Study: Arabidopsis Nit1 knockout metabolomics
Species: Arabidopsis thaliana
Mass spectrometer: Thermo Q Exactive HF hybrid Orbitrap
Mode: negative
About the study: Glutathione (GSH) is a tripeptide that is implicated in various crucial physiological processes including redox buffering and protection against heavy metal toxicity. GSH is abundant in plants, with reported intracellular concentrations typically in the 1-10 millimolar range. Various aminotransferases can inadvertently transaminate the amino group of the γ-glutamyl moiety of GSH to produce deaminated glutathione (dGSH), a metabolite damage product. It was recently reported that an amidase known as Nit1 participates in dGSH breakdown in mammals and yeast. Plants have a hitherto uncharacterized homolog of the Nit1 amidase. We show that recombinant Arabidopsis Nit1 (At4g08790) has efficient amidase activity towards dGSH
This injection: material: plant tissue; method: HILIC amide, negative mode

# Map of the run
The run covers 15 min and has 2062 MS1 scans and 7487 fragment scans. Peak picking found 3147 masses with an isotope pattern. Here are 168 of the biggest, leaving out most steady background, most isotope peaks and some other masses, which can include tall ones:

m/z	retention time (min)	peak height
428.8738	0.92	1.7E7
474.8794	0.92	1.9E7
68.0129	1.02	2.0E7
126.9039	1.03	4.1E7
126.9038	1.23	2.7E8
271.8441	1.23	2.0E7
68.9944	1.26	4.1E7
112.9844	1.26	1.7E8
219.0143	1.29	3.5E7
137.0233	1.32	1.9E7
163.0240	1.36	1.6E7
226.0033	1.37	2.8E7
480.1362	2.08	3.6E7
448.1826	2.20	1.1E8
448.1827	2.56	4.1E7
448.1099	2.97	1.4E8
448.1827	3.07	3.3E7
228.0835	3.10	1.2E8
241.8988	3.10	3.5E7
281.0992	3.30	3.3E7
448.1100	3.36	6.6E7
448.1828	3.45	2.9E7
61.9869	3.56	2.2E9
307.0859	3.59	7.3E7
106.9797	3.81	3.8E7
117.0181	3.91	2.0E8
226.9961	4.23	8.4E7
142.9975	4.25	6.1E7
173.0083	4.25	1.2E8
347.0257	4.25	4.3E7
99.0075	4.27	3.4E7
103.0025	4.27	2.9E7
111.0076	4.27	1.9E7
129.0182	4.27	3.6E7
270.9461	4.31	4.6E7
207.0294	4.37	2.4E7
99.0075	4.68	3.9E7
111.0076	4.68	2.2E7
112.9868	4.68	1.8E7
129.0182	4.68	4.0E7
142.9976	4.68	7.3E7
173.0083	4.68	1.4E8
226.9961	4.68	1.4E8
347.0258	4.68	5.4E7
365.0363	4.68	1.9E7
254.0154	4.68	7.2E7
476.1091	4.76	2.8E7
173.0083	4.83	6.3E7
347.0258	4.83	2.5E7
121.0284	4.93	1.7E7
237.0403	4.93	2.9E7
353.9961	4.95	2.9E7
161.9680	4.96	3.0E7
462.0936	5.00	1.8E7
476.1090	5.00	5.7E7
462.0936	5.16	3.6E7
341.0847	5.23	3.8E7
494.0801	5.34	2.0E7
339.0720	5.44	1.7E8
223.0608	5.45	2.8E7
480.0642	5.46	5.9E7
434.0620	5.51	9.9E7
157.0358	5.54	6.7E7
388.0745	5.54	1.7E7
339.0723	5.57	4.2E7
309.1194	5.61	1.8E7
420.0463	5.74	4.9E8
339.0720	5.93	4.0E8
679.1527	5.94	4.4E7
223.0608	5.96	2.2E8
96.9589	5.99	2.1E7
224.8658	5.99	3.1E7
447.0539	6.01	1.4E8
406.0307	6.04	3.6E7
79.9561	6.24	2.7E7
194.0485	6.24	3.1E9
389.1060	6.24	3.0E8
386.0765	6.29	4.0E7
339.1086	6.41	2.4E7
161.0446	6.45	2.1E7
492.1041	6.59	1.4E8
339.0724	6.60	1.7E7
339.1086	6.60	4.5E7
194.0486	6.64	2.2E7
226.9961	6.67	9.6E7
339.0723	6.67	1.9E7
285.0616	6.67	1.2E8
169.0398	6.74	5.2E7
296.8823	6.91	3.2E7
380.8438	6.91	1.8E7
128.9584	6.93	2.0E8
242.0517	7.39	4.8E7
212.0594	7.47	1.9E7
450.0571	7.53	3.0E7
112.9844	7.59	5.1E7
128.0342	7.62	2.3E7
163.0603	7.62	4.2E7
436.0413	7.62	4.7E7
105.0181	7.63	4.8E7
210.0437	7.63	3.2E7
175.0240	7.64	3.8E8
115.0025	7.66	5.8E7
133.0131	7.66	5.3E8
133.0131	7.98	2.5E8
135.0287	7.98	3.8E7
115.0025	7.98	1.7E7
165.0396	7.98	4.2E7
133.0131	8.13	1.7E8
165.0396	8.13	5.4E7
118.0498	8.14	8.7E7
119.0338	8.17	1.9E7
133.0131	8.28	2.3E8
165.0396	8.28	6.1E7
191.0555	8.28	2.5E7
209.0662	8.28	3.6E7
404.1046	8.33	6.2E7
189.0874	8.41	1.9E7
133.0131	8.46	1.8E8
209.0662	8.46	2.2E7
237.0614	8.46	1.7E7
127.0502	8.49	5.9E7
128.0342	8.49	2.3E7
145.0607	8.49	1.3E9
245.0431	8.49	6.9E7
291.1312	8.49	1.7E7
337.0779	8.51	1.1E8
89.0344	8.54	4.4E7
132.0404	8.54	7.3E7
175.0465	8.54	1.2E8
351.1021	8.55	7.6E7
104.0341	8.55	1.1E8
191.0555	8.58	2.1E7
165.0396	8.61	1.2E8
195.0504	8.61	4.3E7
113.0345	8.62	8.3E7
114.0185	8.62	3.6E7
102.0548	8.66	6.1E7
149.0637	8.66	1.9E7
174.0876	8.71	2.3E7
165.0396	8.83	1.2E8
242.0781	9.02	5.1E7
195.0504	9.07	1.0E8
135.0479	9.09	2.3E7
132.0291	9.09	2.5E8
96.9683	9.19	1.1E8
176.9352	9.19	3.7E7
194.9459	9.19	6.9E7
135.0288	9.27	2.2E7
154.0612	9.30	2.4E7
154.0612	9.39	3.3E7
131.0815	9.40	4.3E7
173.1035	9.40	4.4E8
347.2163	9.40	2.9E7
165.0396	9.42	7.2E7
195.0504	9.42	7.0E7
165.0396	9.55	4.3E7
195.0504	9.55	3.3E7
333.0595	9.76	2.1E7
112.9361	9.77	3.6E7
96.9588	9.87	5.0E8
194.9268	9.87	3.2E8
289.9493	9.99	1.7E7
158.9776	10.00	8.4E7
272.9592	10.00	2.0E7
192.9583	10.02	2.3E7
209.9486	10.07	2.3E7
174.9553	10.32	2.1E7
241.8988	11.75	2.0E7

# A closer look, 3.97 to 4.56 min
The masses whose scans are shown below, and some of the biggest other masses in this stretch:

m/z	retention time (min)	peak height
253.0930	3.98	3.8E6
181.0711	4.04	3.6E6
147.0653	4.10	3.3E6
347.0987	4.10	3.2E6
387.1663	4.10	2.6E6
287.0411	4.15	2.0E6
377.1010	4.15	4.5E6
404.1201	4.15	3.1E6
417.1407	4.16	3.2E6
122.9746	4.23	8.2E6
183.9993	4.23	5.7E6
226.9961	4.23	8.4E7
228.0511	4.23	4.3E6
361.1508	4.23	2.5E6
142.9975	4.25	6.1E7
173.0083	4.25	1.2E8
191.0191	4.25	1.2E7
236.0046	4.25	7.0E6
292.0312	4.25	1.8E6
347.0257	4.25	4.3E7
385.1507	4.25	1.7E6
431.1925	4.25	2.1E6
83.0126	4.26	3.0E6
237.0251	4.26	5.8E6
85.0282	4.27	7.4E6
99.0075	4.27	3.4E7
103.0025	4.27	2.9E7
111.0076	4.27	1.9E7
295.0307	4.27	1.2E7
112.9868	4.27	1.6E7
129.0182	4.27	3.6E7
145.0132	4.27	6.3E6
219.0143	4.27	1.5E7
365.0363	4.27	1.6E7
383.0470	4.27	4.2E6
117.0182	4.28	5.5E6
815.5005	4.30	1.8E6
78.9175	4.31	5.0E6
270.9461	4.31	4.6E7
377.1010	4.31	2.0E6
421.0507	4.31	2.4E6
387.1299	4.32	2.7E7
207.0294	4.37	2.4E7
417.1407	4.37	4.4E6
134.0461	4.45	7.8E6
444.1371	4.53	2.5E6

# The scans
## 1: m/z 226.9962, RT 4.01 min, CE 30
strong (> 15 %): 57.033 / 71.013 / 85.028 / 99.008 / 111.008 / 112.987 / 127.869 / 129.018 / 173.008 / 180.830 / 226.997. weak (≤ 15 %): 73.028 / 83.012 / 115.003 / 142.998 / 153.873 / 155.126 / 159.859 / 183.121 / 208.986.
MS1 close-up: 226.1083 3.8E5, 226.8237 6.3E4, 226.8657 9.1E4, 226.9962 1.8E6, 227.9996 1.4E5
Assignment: Likely formula C6H9ClO7 ([M-H]-, ion C6H8ClO7-).
Annotated peaks: 57.033: C3H5O- loss of C3H3ClO6; 71.013: C3H3O2- loss of C3H5ClO5; 73.028: C3H5O2- loss of C3H3ClO5; 83.012: C4H3O2- loss of C2H5ClO5; 85.028: C4H5O2- loss of C2H3ClO5; 99.008: C4H3O3- loss of C2H5ClO4; 111.008: C5H3O3-; 112.987: C4HO4-; 129.018: C5H5O4- loss of CH3ClO3; 142.998: C5H3O5-; 173.008: C6H5O6-; 226.997: C6H8ClO7- (precursor)
Candidates, with the chance of each: O=C1OC(C(O)CO)C2(O)OC12O as [M+Cl]- 0.08; 5-[(1S)-1,2-dihydroxyethyl]-4-hydroperoxyoxolane-2,3-dione, O=C1OC(C(O)CO)C(OO)C1=O as [M+Cl]- 0.07; 5-[(1S)-1,2-dihydroxyethyl]-3,3-dihydroxyoxolane-2,4-dione, O=C1OC(C(O)CO)C(=O)C1(O)O as [M+Cl]- 0.06; O=C(O)C(O)C(O)C(Cl)C(O)C(=O)O as [M-H]- (in silico) 0.04; something else 0.75

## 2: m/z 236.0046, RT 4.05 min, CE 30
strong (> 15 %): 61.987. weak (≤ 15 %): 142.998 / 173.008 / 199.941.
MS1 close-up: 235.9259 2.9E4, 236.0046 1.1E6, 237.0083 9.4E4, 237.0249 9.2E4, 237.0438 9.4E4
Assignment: Tentative formulas, best first: C6H6NO9- 0.59; C7H10NO4S2- 0.40.

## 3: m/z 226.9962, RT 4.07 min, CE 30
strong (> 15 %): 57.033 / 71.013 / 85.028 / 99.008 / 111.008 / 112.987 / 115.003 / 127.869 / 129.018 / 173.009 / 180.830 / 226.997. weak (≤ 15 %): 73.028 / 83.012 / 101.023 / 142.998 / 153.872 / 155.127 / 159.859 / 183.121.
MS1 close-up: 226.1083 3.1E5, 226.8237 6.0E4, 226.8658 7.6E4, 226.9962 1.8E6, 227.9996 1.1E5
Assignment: Likely formula C6H9ClO7 ([M-H]-, ion C6H8ClO7-).
Annotated peaks: 57.033: C3H5O- loss of C3H3ClO6; 71.013: C3H3O2- loss of C3H5ClO5; 73.028: C3H5O2- loss of C3H3ClO5; 83.012: C4H3O2- loss of C2H5ClO5; 85.028: C4H5O2- loss of C2H3ClO5; 99.008: C4H3O3- loss of C2H5ClO4; 101.023: C4H5O3- loss of C2H3ClO4; 111.008: C5H3O3-; 112.987: C4HO4-; 115.003: C4H3O4- loss of C2H5ClO3; 129.018: C5H5O4- loss of CH3ClO3; 142.998: C5H3O5-; 173.009: C6H5O6-; 226.997: C6H8ClO7- (precursor)
Candidates, with the chance of each: O=C1OC(C(O)CO)C2(O)OC12O as [M+Cl]- 0.08; 5-[(1S)-1,2-dihydroxyethyl]-4-hydroperoxyoxolane-2,3-dione, O=C1OC(C(O)CO)C(OO)C1=O as [M+Cl]- 0.07; 5-[(1S)-1,2-dihydroxyethyl]-3,3-dihydroxyoxolane-2,4-dione, O=C1OC(C(O)CO)C(=O)C1(O)O as [M+Cl]- 0.06; O=C(O)C(O)C(O)C(Cl)C(O)C(=O)O as [M-H]- (in silico) 0.04; something else 0.75

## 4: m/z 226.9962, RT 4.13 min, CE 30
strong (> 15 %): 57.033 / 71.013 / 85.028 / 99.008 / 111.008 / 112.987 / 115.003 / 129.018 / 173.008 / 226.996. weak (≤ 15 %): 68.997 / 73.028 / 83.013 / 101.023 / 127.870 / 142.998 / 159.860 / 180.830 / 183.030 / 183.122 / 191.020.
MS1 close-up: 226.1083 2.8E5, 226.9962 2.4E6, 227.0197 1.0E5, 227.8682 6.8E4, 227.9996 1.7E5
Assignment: Likely formula C6H9ClO7 ([M-H]-, ion C6H8ClO7-).
Annotated peaks: 57.033: C3H5O- loss of C3H3ClO6; 71.013: C3H3O2- loss of C3H5ClO5; 73.028: C3H5O2- loss of C3H3ClO5; 83.013: C4H3O2- loss of C2H5ClO5; 85.028: C4H5O2- loss of C2H3ClO5; 99.008: C4H3O3- loss of C2H5ClO4; 101.023: C4H5O3- loss of C2H3ClO4; 111.008: C5H3O3-; 112.987: C4HO4-; 115.003: C4H3O4- loss of C2H5ClO3; 129.018: C5H5O4- loss of CH3ClO3; 142.998: C5H3O5-; 173.008: C6H5O6-; 226.996: C6H8ClO7- (precursor)
Candidates, with the chance of each: O=C1OC(C(O)CO)C2(O)OC12O as [M+Cl]- 0.08; 5-[(1S)-1,2-dihydroxyethyl]-4-hydroperoxyoxolane-2,3-dione, O=C1OC(C(O)CO)C(OO)C1=O as [M+Cl]- 0.07; 5-[(1S)-1,2-dihydroxyethyl]-3,3-dihydroxyoxolane-2,4-dione, O=C1OC(C(O)CO)C(=O)C1(O)O as [M+Cl]- 0.06; O=C(O)C(O)C(O)C(Cl)C(O)C(=O)O as [M-H]- (in silico) 0.04; something else 0.75

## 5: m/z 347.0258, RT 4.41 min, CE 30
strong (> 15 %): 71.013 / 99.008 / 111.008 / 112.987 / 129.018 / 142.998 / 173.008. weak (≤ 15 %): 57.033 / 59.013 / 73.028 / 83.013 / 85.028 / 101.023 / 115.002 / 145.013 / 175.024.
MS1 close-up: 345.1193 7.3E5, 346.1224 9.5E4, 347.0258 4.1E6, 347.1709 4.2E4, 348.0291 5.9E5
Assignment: Composition C12H11O12-; not identified further.
Annotated peaks: 57.033: C3H5O-; 71.013: C3H3O2-; 73.028: C3H5O2-; 83.013: C4H3O2-; 85.028: C4H5O2-; 99.008: C4H3O3-; 111.008: C5H3O3-; 112.987: C4HO4-; 115.002: C4H3O4-; 129.018: C5H5O4-; 142.998: C5H3O5-; 145.013: C5H5O5-; 173.008: C6H5O6- loss of C6H6O6

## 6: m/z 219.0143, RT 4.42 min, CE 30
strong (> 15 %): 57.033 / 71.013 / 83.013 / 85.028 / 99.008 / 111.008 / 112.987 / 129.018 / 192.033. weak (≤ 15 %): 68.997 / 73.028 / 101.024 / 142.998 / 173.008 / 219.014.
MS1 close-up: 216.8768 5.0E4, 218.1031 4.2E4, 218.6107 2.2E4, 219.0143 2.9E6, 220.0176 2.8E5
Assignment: Composition C7H7O8-; not identified further.
Annotated peaks: 57.033: C3H5O- loss of C4H2O7; 71.013: C3H3O2- loss of C4H4O6; 73.028: C3H5O2- loss of C4H2O6; 83.013: C4H3O2- loss of C3H4O6; 85.028: C4H5O2- loss of C3H2O6; 99.008: C4H3O3- loss of C3H4O5; 111.008: C5H3O3- loss of C2H4O5; 112.987: C4HO4- loss of C3H6O4; 129.018: C5H5O4- loss of C2H2O4; 142.998: C5H3O5- loss of C2H4O3; 173.008: C6H5O6- loss of CH2O2; 219.014: C7H7O8- (precursor)

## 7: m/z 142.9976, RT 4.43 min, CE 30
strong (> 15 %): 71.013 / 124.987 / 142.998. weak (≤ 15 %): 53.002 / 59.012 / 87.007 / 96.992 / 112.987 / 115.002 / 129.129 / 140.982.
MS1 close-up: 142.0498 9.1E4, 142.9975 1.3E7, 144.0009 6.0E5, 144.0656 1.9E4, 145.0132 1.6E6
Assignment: This mass peaks at the same time as that of scan 1, whose fragments include this mass, so it may be a piece broken off in the ion source. Without that clue: Composition C5H3O5-; not identified further.
Annotated peaks: 53.002: C3HO- loss of C2H2O4; 59.012: C2H3O2- loss of C3O3; 71.013: C3H3O2- loss of C2O3; 87.007: C3H3O3- loss of C2O2; 96.992: C4HO3- loss of CH2O2; 112.987: C4HO4- loss of CH2O; 115.002: C4H3O4- loss of CO; 142.998: C5H3O5- (precursor)

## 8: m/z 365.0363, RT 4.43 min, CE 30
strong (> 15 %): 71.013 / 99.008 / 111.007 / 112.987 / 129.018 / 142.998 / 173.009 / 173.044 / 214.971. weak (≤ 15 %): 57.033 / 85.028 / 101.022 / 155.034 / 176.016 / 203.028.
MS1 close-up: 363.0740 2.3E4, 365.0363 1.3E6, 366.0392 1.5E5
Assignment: Composition C12H13O13-; not identified further. This ion alone may not settle the call.
Annotated peaks: 57.033: C3H5O-; 71.013: C3H3O2-; 85.028: C4H5O2-; 99.008: C4H3O3-; 111.007: C5H3O3-; 112.987: C4HO4-; 129.018: C5H5O4-; 142.998: C5H3O5-; 155.034: C7H7O4-; 173.009: C6H5O6- loss of C6H8O7; 173.044: C7H9O5- loss of C5H4O8

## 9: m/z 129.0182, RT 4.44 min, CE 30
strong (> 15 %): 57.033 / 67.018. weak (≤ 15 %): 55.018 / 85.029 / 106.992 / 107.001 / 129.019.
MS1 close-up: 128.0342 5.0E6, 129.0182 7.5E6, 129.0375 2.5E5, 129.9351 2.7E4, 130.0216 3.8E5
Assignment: Comes out with scan 5, which has this ion among its fragments, so it may be a piece broken off in the ion source. Without that clue: Composition C5H5O4-; not identified further.
Annotated peaks: 55.018: C3H3O- loss of C2H2O3; 57.033: C3H5O- loss of C2O3; 67.018: C4H3O- loss of CH2O3; 85.029: C4H5O2- loss of CO2; 129.019: C5H5O4- (precursor)

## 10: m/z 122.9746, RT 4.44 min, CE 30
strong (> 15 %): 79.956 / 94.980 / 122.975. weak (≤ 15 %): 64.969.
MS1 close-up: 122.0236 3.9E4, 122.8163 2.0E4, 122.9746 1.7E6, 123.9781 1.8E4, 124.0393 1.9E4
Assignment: Likely formula C2H4O4S ([M-H]-, ion C2H3O4S-). Class: Organic sulfonic acids and derivatives.
Annotated peaks: 94.980: CH3O3S- loss of CO; 122.975: C2H3O4S- (precursor)
Candidates for C2H4O4S [M-H]-, with the chance of each: Sulfoacetaldehyde, O=CCS(=O)(=O)O 0.39; oxirane-2-sulfonic acid, O=S(=O)(O)C1CO1 0.04; something else 0.57

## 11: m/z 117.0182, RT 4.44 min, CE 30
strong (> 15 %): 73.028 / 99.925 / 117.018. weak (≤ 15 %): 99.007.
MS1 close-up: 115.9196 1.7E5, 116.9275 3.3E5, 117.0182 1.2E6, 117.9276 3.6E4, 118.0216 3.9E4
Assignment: Composition C4H5O4-; not identified further.
Annotated peaks: 73.028: C3H5O2- loss of CO2; 99.007: C4H3O3- loss of H2O; 117.018: C4H5O4- (precursor)

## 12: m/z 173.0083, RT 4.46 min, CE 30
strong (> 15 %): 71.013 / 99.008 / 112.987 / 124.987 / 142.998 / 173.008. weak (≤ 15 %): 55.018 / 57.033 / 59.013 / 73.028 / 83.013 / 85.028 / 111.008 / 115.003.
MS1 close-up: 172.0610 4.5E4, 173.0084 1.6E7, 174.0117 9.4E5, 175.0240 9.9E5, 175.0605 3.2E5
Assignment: This mass peaks at the same time as that of scan 1, which has this ion among its fragments, so it may be a piece formed before the scan. From this scan alone: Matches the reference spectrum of Dehydroascorbic acid. Formula C6H6O6, ion [M-H]-, structure O=C1OC(C(O)CO)C(=O)C1=O. Compound class: Lactones.
Annotated peaks: 55.018: C3H3O- loss of C3H2O5; 57.033: C3H5O- loss of C3O5; 59.013: C2H3O2- acetate or sugar cross-ring ion; 71.013: C3H3O2- loss of C3H2O4; 73.028: C3H5O2- loss of C3O4; 83.013: C4H3O2- loss of C2H2O4; 85.028: C4H5O2- loss of C2O4; 99.008: C4H3O3- loss of C2H2O3; 111.008: C5H3O3- loss of CH2O3; 112.987: C4HO4- loss of C2H4O2; 115.003: C4H3O4- loss of C2H2O2; 142.998: C5H3O5- loss of CH2O; 173.008: C6H5O6- (precursor)

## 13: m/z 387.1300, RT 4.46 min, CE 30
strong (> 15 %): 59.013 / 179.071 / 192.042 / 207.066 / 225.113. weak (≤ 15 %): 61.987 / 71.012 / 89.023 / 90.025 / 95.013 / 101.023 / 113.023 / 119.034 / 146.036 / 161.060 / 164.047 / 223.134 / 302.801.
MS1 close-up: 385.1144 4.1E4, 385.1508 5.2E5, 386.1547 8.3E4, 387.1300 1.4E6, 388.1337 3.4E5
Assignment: Composition C17H23O10-; not identified further.
Annotated peaks: 59.013: C2H3O2-; 71.012: C3H3O2-; 89.023: C3H5O3-; 101.023: C4H5O3-; 113.023: C5H5O3-; 161.060: C10H9O2-; 179.071: C10H11O3-; 207.066: C11H11O4- loss of C6H12O6; 225.113: C12H17O4- loss of C5H6O6

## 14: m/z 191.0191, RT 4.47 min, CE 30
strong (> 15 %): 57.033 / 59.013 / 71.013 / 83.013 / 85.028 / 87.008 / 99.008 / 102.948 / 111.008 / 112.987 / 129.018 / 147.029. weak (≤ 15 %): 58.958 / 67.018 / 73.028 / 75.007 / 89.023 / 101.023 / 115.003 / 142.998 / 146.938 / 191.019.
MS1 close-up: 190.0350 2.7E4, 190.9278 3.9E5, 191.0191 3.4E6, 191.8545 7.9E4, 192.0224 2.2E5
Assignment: Composition C6H7O7-; not identified further.
Annotated peaks: 57.033: C3H5O- loss of C3H2O6; 59.013: C2H3O2- loss of C4H4O5; 67.018: C4H3O- loss of C2H4O6; 71.013: C3H3O2- loss of C3H4O5; 73.028: C3H5O2- loss of C3H2O5; 75.007: C2H3O3- loss of C4H4O4; 83.013: C4H3O2- loss of C2H4O5; 85.028: C4H5O2- loss of C2H2O5; 87.008: C3H3O3- loss of C3H4O4; 99.008: C4H3O3- loss of C2H4O4; 101.023: C4H5O3- loss of C2H2O4; 111.008: C5H3O3- loss of CH4O4; 112.987: C4HO4- loss of C2H6O3; 129.018: C5H5O4- loss of CH2O3; 142.998: C5H3O5- loss of CH4O2; 147.029: C5H7O5- loss of CO2; 191.019: C6H7O7- (precursor)

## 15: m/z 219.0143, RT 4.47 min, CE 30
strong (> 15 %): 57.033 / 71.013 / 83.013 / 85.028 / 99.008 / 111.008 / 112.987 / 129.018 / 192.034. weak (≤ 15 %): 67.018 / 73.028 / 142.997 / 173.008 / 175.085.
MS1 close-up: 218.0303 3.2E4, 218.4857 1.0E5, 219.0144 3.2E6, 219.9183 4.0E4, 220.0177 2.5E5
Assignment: Comes out with scan 12, and the two masses fit one molecule, C6H6O6, as [M-H]- there and [M+HCOO]- here. That would make the ion C7H7O8-.
Annotated peaks: 57.033: C3H5O- loss of C4H2O7; 67.018: C4H3O- loss of C3H4O7; 71.013: C3H3O2- loss of C4H4O6; 73.028: C3H5O2- loss of C4H2O6; 83.013: C4H3O2- loss of C3H4O6; 85.028: C4H5O2- loss of C3H2O6; 99.008: C4H3O3- loss of C3H4O5; 111.008: C5H3O3- loss of C2H4O5; 112.987: C4HO4- loss of C3H6O4; 129.018: C5H5O4- loss of C2H2O4; 142.997: C5H3O5- loss of C2H4O3; 173.008: C6H5O6- loss of CH2O2

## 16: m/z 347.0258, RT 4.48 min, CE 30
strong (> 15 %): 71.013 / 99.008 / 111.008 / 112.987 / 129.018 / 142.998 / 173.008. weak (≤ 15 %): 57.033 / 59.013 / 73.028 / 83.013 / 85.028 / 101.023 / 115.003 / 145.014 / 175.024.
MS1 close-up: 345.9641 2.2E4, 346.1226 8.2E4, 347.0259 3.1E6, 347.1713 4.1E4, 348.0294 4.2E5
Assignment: Appears at about the same time as scan 6, and together they fit one molecule, C6H6O6, as [M+HCOO]- there and [2M-H]- here. So this ion is probably C12H11O12-.
Annotated peaks: 57.033: C3H5O-; 59.013: C2H3O2-; 71.013: C3H3O2-; 73.028: C3H5O2-; 83.013: C4H3O2-; 85.028: C4H5O2-; 99.008: C4H3O3-; 101.023: C4H5O3-; 111.008: C5H3O3-; 112.987: C4HO4-; 115.003: C4H3O4-; 129.018: C5H5O4-; 142.998: C5H3O5-; 145.014: C5H5O5-; 173.008: C6H5O6- loss of C6H6O6; 175.024: C6H7O6- loss of C6H4O6

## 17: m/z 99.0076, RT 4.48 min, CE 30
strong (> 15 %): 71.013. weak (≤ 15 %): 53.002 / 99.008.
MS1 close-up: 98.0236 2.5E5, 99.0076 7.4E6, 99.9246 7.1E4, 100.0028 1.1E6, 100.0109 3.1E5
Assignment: Comes out with scan 12, whose fragments include this mass, so it may be a piece formed before the scan. Going by this scan only: Composition C4H3O3-; not identified further.
Annotated peaks: 71.013: C3H3O2- loss of CO; 99.008: C4H3O3- (precursor)

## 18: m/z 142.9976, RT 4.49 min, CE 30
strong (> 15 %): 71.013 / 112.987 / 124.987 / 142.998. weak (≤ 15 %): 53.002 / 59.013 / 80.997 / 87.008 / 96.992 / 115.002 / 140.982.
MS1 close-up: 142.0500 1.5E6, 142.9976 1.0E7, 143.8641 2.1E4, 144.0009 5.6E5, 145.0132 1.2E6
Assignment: Elutes with scan 12, which has this ion among its fragments, so it may be a piece broken off in the ion source. Going by this scan only: Composition C5H3O5-; not identified further.
Annotated peaks: 53.002: C3HO- loss of C2H2O4; 59.013: C2H3O2- loss of C3O3; 71.013: C3H3O2- loss of C2O3; 80.997: C4HO2- loss of CH2O3; 87.008: C3H3O3- loss of C2O2; 96.992: C4HO3- loss of CH2O2; 112.987: C4HO4- loss of CH2O; 115.002: C4H3O4- loss of CO; 142.998: C5H3O5- (precursor)

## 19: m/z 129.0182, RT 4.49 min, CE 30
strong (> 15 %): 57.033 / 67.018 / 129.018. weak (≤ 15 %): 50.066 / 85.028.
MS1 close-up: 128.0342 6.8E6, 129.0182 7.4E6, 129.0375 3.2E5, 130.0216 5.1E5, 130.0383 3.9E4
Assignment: Elutes with scan 5, whose fragments include this mass, so it may be a piece formed before the scan. Without that clue: Composition C5H5O4-; not identified further.
Annotated peaks: 57.033: C3H5O- loss of C2O3; 67.018: C4H3O- loss of CH2O3; 85.028: C4H5O2- loss of CO2; 129.018: C5H5O4- (precursor)

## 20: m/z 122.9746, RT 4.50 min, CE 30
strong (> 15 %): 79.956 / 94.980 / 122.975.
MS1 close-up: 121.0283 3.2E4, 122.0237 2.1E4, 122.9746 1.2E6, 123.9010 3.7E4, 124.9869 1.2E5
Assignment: Likely formula C2H4O4S ([M-H]-, ion C2H3O4S-). Class: Organic sulfonic acids and derivatives.
Annotated peaks: 94.980: CH3O3S- loss of CO; 122.975: C2H3O4S- (precursor)
Candidates for C2H4O4S [M-H]-, with the chance of each: Sulfoacetaldehyde, O=CCS(=O)(=O)O 0.39; oxirane-2-sulfonic acid, O=S(=O)(O)C1CO1 0.04; something else 0.57

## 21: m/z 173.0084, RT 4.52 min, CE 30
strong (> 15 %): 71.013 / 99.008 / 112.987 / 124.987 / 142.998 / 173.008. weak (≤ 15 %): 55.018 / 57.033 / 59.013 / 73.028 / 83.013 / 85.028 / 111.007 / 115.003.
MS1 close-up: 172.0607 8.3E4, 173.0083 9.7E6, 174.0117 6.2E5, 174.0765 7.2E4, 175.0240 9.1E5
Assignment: This mass peaks at the same time as that of scan 1, whose fragments include this mass, so it may be a piece broken off in the ion source. Going by this scan only: Level 2: Dehydroascorbic acid | C6H6O6 | [M-H]- | O=C1OC(C(O)CO)C(=O)C1=O. Class: Organoheterocyclic compounds > Lactones.
Annotated peaks: 55.018: C3H3O- loss of C3H2O5; 57.033: C3H5O- loss of C3O5; 59.013: C2H3O2- acetate or sugar cross-ring ion; 71.013: C3H3O2- loss of C3H2O4; 73.028: C3H5O2- loss of C3O4; 83.013: C4H3O2- loss of C2H2O4; 85.028: C4H5O2- loss of C2O4; 99.008: C4H3O3- loss of C2H2O3; 111.007: C5H3O3- loss of CH2O3; 112.987: C4HO4- loss of C2H4O2; 115.003: C4H3O4- loss of C2H2O2; 142.998: C5H3O5- loss of CH2O; 173.008: C6H5O6- (precursor)

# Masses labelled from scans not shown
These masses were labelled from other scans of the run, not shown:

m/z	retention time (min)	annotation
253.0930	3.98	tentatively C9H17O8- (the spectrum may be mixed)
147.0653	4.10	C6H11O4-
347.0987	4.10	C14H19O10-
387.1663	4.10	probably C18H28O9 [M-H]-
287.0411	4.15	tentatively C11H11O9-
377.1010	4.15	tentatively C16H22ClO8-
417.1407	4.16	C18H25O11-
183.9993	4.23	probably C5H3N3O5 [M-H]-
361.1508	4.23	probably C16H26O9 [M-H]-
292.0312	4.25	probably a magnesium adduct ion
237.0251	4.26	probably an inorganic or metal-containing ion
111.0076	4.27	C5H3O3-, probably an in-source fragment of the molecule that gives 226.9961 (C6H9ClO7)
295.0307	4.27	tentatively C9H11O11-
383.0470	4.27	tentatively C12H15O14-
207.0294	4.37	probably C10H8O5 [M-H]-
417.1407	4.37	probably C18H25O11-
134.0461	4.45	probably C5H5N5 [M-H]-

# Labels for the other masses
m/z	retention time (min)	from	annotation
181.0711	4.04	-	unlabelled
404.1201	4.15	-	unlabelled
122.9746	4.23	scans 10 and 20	probably C2H4O4S [M-H]-
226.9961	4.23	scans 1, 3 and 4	probably C6H9ClO7 [M-H]-
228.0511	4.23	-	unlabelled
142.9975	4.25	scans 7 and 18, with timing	C5H3O5-, probably an in-source fragment of the molecule that gives 173.0083 (putatively Dehydroascorbic acid)
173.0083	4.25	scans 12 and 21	putatively Dehydroascorbic acid, C6H6O6 [M-H]-
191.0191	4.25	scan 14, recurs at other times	C6H7O7- (perhaps background, or a peak's tail)
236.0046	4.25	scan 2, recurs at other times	unlabelled (perhaps background, or a peak's tail)
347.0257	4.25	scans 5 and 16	C12H11O12-
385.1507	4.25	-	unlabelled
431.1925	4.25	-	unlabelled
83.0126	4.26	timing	probably an in-source fragment of the molecule that gives 173.0083 (putatively Dehydroascorbic acid)
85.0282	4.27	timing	probably an in-source fragment of the molecule that gives 226.9961 (C6H9ClO7)
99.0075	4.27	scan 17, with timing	C4H3O3-, probably an in-source fragment of the molecule that gives 173.0083 (putatively Dehydroascorbic acid)
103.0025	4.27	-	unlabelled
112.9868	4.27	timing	probably an in-source fragment of the molecule that gives 173.0083 (putatively Dehydroascorbic acid)
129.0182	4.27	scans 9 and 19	C5H5O4-
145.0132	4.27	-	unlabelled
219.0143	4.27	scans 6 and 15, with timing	probably [M+HCOO]- of the molecule that gives 173.0083 (putatively Dehydroascorbic acid)
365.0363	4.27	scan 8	probably C12H13O13-
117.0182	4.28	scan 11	C4H5O4-
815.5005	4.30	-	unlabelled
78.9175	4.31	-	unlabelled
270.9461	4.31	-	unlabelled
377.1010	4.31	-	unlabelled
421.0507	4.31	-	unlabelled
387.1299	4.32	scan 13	C17H23O10-
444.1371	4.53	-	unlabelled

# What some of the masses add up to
- At 4.23 min, 3 masses probably come from one molecule, C6H9ClO7: 226.9961 [M-H]-, 85.0282 fragment and 111.0076 fragment.
- At 4.25 min, 6 masses probably come from one molecule, putatively Dehydroascorbic acid (C6H6O6): 173.0083 [M-H]-, 219.0143 [M+HCOO]-, 83.0126 fragment, 99.0075 fragment, 112.9868 fragment and 142.9975 fragment.